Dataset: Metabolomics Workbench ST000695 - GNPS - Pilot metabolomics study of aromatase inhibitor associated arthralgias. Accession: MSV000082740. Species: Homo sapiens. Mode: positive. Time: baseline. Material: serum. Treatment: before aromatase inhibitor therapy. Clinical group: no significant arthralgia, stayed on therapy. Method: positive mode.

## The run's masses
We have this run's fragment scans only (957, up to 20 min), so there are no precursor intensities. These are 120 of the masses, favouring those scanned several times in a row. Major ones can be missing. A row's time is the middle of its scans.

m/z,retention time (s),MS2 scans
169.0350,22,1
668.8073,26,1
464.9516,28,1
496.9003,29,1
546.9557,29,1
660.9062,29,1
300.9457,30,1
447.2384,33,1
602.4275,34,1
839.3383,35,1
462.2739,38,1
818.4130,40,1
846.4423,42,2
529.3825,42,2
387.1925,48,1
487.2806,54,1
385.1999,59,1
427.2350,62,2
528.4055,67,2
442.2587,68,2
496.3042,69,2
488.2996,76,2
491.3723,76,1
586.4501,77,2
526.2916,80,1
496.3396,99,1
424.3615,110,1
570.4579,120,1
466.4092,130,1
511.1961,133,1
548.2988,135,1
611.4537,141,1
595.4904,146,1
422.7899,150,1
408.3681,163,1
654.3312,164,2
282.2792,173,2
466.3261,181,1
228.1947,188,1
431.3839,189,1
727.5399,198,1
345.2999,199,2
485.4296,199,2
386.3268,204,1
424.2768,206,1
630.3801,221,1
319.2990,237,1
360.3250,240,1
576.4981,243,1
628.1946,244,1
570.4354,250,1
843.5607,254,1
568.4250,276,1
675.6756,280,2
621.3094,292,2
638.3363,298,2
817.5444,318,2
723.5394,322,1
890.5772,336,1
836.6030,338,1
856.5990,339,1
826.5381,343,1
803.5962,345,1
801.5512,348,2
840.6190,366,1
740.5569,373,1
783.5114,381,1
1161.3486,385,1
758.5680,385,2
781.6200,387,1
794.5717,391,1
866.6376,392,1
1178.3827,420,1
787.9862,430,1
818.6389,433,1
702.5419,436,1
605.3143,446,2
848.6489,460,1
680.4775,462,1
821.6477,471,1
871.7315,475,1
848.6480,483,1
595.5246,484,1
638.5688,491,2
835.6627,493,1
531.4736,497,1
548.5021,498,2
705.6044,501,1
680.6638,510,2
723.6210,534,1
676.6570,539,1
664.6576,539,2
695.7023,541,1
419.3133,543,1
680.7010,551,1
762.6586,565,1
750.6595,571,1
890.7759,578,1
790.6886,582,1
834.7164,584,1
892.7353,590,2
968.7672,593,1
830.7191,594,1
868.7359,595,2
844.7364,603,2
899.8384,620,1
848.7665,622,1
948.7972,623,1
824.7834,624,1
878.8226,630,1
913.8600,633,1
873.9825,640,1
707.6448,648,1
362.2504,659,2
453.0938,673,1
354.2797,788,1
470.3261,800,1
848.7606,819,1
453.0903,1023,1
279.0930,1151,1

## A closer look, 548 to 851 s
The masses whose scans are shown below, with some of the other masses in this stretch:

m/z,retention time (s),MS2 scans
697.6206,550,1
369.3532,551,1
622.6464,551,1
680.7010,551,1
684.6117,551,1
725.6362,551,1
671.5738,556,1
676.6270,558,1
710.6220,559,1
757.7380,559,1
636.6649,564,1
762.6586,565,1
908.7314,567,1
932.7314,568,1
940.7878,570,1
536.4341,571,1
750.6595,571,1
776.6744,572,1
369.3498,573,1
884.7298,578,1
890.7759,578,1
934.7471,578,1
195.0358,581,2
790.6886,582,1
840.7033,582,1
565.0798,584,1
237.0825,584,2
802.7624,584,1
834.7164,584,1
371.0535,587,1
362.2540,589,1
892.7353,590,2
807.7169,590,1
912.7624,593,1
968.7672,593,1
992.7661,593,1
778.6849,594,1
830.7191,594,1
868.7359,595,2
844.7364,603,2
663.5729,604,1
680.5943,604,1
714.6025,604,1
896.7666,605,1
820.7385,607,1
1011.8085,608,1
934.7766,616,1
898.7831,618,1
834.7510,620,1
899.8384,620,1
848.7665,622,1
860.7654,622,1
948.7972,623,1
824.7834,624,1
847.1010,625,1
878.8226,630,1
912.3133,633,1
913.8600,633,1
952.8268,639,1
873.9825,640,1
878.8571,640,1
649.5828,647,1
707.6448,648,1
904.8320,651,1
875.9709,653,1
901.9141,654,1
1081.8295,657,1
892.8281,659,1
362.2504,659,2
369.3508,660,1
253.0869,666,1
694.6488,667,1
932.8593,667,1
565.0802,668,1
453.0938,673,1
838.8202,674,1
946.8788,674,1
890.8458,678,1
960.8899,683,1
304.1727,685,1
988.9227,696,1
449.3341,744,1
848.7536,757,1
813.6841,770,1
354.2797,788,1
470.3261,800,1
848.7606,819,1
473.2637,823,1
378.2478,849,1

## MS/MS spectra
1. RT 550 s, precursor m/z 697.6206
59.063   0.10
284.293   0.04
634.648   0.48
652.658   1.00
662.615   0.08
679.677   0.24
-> Reads as inorganic or metal-containing ion.

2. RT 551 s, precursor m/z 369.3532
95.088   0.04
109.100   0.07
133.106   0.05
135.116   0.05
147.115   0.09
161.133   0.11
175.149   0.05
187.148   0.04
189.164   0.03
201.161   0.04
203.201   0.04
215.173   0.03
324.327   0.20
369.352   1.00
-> Tentative composition C27H45+.

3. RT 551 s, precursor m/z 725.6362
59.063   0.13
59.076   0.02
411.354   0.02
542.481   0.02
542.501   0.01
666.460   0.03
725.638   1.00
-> The ion is C43H85N2O6+. Another ion of the same compound would help confirm this.

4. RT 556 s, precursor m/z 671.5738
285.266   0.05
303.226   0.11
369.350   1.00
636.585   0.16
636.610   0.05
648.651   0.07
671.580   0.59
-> Tentative composition C45H76NaO2+. This spectrum alone may not be enough to confirm it.

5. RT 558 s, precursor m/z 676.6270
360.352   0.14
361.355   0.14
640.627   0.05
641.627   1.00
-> Reads as inorganic or metal-containing ion.

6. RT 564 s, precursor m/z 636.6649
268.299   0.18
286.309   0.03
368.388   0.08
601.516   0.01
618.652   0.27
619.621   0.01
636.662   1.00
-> [M+H]+ of C42H85NO2; a weak lead is N-[(2S,3R)-3-hydroxyoctadecan-2-yl]tetracosanamide, CCCCCCCCCCCCCCCCCCCCCCCC(=O)NC(C)C(O)CCCCCCCCCCCCCCC or something close to it.
Assigned peaks: 268.299 = C18H38N+; 286.309 = C18H40NO+; 368.388 = C24H50NO+; 618.652 = C42H84NO+ (H2O lost); 636.662 = C42H86NO2+ precursor

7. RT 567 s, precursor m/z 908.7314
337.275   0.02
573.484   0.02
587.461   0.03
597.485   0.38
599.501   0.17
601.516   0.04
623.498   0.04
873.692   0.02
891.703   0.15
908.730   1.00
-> C57H98NO7+; most likely C57H94O7 as [M+NH4]+. No structure assigned. Class: Glycerolipids.
Assigned peaks: 337.275 = C21H37O3+; 573.484 = C37H65O4+; 597.485 = C39H65O4+; 599.501 = C39H67O4+; 601.516 = C39H69O4+; 623.498 = C41H67O4+; 873.692 = C57H93O6+ (H2O + NH3 lost); 891.703 = C57H95O7+ (NH3 lost); 908.730 = C57H98NO7+ precursor

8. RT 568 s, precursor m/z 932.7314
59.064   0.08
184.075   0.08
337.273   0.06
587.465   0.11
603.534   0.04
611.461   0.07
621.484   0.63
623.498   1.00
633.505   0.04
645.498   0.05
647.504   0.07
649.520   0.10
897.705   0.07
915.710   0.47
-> Tentative composition C59H98NO7+.
Assigned peaks: 184.075 = C12H10NO+; 337.273 = C21H37O3+; 587.465 = C37H63O5+; 603.534 = C39H71O4+; 611.461 = C39H63O5+; 621.484 = C41H65O4+; 623.498 = C41H67O4+; 633.505 = C39H69O6+; 647.504 = C43H67O4+; 649.520 = C43H69O4+; 897.705 = C59H93O6+ (H2O + NH3 lost); 915.710 = C59H95O7+ (NH3 lost)

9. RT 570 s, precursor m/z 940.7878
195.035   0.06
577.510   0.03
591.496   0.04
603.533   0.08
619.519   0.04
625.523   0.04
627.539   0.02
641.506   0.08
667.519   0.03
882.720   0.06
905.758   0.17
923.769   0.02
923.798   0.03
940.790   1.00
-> Tentative composition C59H106NO7+. This scan alone may not settle the call.
Assigned peaks: 591.496 = C37H67O5+; 603.533 = C39H71O4+; 625.523 = C41H69O4+; 627.539 = C41H71O4+; 882.720 = C55H96NO7+ (C4H10 lost); 905.758 = C59H101O6+ (H2O + NH3 lost); 923.769 = C59H103O7+ (NH3 lost); 940.790 = C59H106NO7+ precursor

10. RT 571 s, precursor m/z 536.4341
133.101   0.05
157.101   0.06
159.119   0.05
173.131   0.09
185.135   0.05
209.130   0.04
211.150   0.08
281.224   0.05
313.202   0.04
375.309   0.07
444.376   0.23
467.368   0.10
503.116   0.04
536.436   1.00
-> Formula: undetermined. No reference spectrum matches.

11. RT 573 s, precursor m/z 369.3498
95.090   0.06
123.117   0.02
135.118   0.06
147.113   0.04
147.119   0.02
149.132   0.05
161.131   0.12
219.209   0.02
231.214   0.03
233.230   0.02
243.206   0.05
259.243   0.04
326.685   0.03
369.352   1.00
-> The ion is C27H45+.

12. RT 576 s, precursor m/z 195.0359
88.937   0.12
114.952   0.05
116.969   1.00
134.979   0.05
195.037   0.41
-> Reads as inorganic or metal-containing ion.

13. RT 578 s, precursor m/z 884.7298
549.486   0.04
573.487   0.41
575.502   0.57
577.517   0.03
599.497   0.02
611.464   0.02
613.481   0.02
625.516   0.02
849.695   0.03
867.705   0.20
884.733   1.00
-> Tentative composition C55H98NO7+.
Assigned peaks: 549.486 = C35H65O4+; 573.487 = C37H65O4+; 575.502 = C37H67O4+; 577.517 = C37H69O4+; 611.464 = C39H63O5+; 613.481 = C39H65O5+; 625.516 = C41H69O4+; 849.695 = C55H93O6+ (H2O + NH3 lost); 867.705 = C55H95O7+ (NH3 lost); 884.733 = C55H98NO7+ precursor

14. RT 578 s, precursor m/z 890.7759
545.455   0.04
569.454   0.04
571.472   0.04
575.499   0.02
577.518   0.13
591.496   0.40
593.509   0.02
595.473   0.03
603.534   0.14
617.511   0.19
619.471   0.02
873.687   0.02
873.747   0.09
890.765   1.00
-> Tentative composition C55H104NO7+.
Assigned peaks: 545.455 = C35H61O4+; 575.499 = C37H67O4+; 577.518 = C37H69O4+; 591.496 = C37H67O5+; 593.509 = C37H69O5+; 603.534 = C39H71O4+; 617.511 = C39H69O5+; 873.747 = C55H101O7+ (NH3 lost)

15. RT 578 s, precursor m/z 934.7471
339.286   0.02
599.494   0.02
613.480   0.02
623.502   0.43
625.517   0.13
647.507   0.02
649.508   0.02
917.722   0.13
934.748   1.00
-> C59H100NO7+; most likely C59H96O7 as [M+NH4]+. No structure assigned. Class: Glycerolipids.
Assigned peaks: 613.480 = C39H65O5+; 623.502 = C41H67O4+; 625.517 = C41H69O4+; 647.507 = C43H67O4+; 649.508 = C39H69O7+; 917.722 = C59H97O7+ (NH3 lost); 934.748 = C59H100NO7+ precursor

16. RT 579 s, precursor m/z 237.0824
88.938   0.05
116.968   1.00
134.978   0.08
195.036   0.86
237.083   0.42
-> Reads as inorganic or metal-containing ion.

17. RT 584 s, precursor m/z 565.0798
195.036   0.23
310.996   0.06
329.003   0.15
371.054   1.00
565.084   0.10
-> Formula candidates: C27H22N2O8PS+, score 0.10. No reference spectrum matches.

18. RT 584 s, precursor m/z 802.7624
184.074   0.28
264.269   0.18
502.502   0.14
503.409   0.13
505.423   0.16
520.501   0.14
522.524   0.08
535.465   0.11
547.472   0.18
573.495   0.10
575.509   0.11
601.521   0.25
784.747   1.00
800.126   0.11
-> C52H100NO4+; most likely C52H99NO4 as [M+H]+. No structure assigned. This scan alone may not settle the call.
Assigned peaks: 264.269 = C18H34N+; 502.502 = C34H64NO+; 505.423 = C32H57O4+; 522.524 = C34H68NO2+; 547.472 = C35H63O4+; 575.509 = C37H67O4+; 784.747 = C52H98NO3+ (H2O lost)
Ranked candidates for C52H99NO4 [M+H]+: CCCCCCCCC=CCCCCCCCC(=O)OCC(NC(=O)CCCCCCCCCCCCCCC)C(O)C=CCCCCCCCCCCCCC 0.37; CCCCCCCCC=CCCCCCCCC(=O)NC(COC(=O)CCCCCCCCCCCCCCC)C(O)C=CCCCCCCCCCCCCC 0.12; none of these 0.51

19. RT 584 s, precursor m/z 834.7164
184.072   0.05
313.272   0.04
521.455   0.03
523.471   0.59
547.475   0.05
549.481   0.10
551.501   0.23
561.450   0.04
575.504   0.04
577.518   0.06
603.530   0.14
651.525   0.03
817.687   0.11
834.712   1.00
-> C51H96NO7+; most likely C51H92O7 as [M+NH4]+. No structure assigned.
Assigned peaks: 313.272 = C19H37O3+; 521.455 = C33H61O4+; 523.471 = C33H63O4+; 547.475 = C35H63O4+; 551.501 = C35H67O4+; 561.450 = C35H61O5+; 575.504 = C37H67O4+; 577.518 = C37H69O4+; 603.530 = C39H71O4+; 651.525 = C39H71O7+ (C12H25N lost); 817.687 = C51H93O7+ (NH3 lost); 834.712 = C51H96NO7+ precursor

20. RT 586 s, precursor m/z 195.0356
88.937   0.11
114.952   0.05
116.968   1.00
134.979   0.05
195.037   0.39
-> Reads as inorganic or metal-containing ion.

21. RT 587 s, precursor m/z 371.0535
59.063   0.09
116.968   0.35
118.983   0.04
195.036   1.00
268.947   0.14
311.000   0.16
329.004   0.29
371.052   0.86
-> Reads as metal adduct ion. This scan alone may not settle the call.

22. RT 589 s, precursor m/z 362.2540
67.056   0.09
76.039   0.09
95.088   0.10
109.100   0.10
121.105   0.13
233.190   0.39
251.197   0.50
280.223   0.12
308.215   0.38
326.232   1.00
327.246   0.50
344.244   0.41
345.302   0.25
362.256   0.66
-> Tentative composition C18H36NO6+. This scan alone may not settle the call.

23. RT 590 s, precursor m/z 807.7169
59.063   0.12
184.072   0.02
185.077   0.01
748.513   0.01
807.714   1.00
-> Tentative composition C49H95N2O6+. Another ion of the same compound would help confirm this.

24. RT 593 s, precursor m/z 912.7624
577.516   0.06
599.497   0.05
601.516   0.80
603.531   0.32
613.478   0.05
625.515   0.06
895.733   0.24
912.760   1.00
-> Tentative composition C57H102NO7+.
Assigned peaks: 577.516 = C37H69O4+; 601.516 = C39H69O4+; 603.531 = C39H71O4+; 613.478 = C39H65O5+; 625.515 = C41H69O4+; 895.733 = C57H99O7+ (NH3 lost); 912.760 = C57H102NO7+ precursor

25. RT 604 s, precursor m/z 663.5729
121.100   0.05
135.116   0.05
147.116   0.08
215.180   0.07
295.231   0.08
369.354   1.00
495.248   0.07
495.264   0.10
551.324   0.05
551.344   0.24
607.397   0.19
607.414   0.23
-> C45H75O3+; most likely C45H74O3 as [M+H]+. No structure assigned. Class: Steroids and steroid derivatives.
Assigned peaks: 135.116 = C10H15+; 147.116 = C11H15+; 215.180 = C16H23+; 369.354 = C27H45+

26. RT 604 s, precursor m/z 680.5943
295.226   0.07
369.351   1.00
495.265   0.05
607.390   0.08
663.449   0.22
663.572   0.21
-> Elutes with scan 25, and the two masses fit one molecule, C45H74O3, as [M+H]+ there and [M+NH4]+ here. The ion is then C45H78NO3+.
Assigned peaks: 295.226 = C18H31O3+; 369.351 = C27H45+; 663.572 = C45H75O3+ (NH3 lost)

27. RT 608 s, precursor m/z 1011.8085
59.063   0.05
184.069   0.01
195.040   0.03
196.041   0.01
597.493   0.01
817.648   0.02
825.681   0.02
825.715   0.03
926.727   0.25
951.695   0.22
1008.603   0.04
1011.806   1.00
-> Tentative composition C65H107N2O6+. Another ion of the same compound would help confirm this.
Assigned peaks: 195.040 = C8H7N2O4+; 597.493 = C39H65O4+; 817.648 = C52H85N2O5+ (C13H22O lost); 926.727 = C60H96NO6+ (C5H11N lost); 1011.806 = C65H107N2O6+ precursor

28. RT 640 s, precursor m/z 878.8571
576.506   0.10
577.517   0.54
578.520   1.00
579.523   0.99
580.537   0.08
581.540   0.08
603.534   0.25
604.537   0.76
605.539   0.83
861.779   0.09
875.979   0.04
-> Tentative composition C56H112NO5+. Much of the strong signal is not assigned to this ion.

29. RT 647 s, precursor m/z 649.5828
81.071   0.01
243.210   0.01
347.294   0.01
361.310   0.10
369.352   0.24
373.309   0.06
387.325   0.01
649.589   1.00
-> Tentatively the lipid CE 18:2 (C45H76O2, [M+H]+).
Assigned peaks: 81.071 = C6H9+; 243.210 = C18H27+; 347.294 = C23H39O2+; 361.310 = C24H41O2+; 369.352 = C27H45+; 373.309 = C25H41O2+; 387.325 = C26H43O2+; 649.589 = C45H77O2+ precursor

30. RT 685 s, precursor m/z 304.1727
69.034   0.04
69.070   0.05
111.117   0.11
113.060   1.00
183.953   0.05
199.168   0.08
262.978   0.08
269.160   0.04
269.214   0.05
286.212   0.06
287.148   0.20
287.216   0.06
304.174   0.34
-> [M+NH4]+ of C14H22O6; best candidate, uncertain: C=C(C)C(=O)OCCOCCOCCOC(=O)C(=C)C. Class: Carboxylic acids and derivatives.
Assigned peaks: 69.034 = C4H5O+; 69.070 = C5H9+; 111.117 = C8H15+ (C6H11NO6 lost); 113.060 = C6H9O2+ (C8H17NO4 lost); 199.168 = C12H23O2+ (C2H3NO4 lost); 287.148 = C14H23O6+ (NH3 lost); 304.174 = C14H26NO6+ precursor
Ranked candidates for C14H22O6 [M+NH4]+: C=C(C)C(=O)OCCOCCOCCOC(=O)C(=C)C 0.65; none of these 0.35

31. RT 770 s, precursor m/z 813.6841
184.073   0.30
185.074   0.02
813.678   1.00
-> Probably SM 42:2;O2, C47H93N2O6P, as [M+H]+.
Assigned peaks: 184.073 = C5H15NO4P+; 813.678 = C47H94N2O6P+ precursor

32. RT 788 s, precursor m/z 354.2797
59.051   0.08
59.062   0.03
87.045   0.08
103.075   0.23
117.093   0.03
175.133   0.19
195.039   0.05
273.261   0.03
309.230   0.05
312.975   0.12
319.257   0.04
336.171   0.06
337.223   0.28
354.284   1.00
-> Small ions: 87.045 C4H7O2+. Formula: undetermined. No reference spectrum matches.

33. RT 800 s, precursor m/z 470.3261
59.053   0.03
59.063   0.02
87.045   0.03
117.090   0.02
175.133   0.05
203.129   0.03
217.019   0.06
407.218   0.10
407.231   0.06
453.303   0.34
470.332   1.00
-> Neutral losses: NH3 to 453.303. Small ions: 87.045 C4H7O2+. Formula: undetermined. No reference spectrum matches.

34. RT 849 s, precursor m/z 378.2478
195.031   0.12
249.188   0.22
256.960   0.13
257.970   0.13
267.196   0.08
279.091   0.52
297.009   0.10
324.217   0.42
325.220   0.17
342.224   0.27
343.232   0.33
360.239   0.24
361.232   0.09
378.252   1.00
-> Neutral losses: H2O to 360.239, 3 H2O to 324.217. Formula: undetermined. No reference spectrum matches.

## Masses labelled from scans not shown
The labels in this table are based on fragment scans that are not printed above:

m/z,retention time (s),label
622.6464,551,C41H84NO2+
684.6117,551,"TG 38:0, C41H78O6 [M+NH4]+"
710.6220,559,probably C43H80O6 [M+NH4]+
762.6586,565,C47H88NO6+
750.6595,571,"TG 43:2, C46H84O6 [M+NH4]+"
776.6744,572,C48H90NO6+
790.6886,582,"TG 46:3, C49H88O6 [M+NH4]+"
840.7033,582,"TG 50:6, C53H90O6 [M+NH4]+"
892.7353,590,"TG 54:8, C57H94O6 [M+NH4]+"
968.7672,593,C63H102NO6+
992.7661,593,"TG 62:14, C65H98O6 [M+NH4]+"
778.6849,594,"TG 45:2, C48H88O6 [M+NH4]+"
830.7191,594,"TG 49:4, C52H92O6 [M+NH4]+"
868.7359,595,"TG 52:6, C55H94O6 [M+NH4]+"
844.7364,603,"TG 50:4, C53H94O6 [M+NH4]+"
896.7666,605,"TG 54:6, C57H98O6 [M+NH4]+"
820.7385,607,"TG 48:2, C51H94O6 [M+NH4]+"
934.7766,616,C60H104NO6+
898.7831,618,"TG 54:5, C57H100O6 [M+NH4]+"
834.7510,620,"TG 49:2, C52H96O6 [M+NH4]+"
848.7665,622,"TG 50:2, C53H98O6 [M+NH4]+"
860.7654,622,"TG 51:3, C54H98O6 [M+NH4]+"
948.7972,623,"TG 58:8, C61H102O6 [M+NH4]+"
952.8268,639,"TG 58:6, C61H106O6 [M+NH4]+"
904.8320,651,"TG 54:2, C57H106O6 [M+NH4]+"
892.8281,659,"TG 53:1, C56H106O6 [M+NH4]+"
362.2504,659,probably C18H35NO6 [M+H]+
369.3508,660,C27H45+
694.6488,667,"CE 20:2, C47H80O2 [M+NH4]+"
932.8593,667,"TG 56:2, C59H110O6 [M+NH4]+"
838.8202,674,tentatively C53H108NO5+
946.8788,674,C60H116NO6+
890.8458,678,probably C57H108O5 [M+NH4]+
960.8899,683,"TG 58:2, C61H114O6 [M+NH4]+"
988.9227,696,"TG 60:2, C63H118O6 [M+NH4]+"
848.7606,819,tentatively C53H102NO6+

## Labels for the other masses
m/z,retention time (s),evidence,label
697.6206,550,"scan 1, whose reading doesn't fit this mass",not assigned
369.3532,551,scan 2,tentatively C27H45+
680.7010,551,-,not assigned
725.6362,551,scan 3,probably C43H85N2O6+
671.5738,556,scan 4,tentatively C45H76NaO2+
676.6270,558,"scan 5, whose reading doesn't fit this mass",not assigned
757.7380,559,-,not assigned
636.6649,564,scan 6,"tentatively N-[(2S,3R)-3-hydroxyoctadecan-2-yl]tetracosanamide or an isomer, C42H85NO2 [M+H]+"
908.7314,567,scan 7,probably C57H94O7 [M+NH4]+
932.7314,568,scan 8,tentatively C59H98NO7+
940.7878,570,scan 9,tentatively C59H106NO7+
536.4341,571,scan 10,not assigned
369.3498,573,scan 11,probably C27H45+
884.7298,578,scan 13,tentatively C55H98NO7+
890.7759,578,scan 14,tentatively C55H104NO7+
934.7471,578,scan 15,probably C59H96O7 [M+NH4]+
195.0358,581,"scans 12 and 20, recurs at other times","probably an inorganic or metal-containing ion (perhaps background, or a peak's tail)"
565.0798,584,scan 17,not assigned
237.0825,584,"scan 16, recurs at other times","probably an inorganic or metal-containing ion (perhaps background, or a peak's tail)"
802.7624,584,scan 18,probably C52H99NO4 [M+H]+
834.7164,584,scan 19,probably C51H92O7 [M+NH4]+
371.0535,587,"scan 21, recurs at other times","probably a metal adduct ion (perhaps background, or a peak's tail)"
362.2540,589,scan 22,tentatively C18H36NO6+
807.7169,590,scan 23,tentatively C49H95N2O6+
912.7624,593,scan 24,tentatively C57H102NO7+
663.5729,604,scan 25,probably C45H74O3 [M+H]+
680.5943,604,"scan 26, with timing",probably [M+NH4]+ of the molecule that gives 663.5729 (C45H74O3)
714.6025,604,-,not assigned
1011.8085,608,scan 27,tentatively C65H107N2O6+
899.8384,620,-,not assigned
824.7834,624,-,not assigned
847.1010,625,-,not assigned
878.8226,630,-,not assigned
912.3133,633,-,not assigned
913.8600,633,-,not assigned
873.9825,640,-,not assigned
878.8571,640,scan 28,tentatively C56H112NO5+ (the spectrum may be mixed)
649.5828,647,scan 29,"tentatively CE 18:2, C45H76O2 [M+H]+"
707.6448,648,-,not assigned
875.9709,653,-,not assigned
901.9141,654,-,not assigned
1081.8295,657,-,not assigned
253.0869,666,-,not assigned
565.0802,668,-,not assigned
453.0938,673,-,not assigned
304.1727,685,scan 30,"tentatively C=C(C)C(=O)OCCOCCOCCOC(=O)C(=C)C, C14H22O6 [M+NH4]+, usually a lab contaminant"
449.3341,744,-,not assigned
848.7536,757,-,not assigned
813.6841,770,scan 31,"likely SM 42:2;O2, C47H93N2O6P [M+H]+"
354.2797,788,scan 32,not assigned
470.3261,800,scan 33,not assigned
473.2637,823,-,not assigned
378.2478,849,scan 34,not assigned

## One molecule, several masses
- At 604 s, 2 masses probably come from one molecule, C45H74O3: 663.5729 [M+H]+ and 680.5943 [M+NH4]+.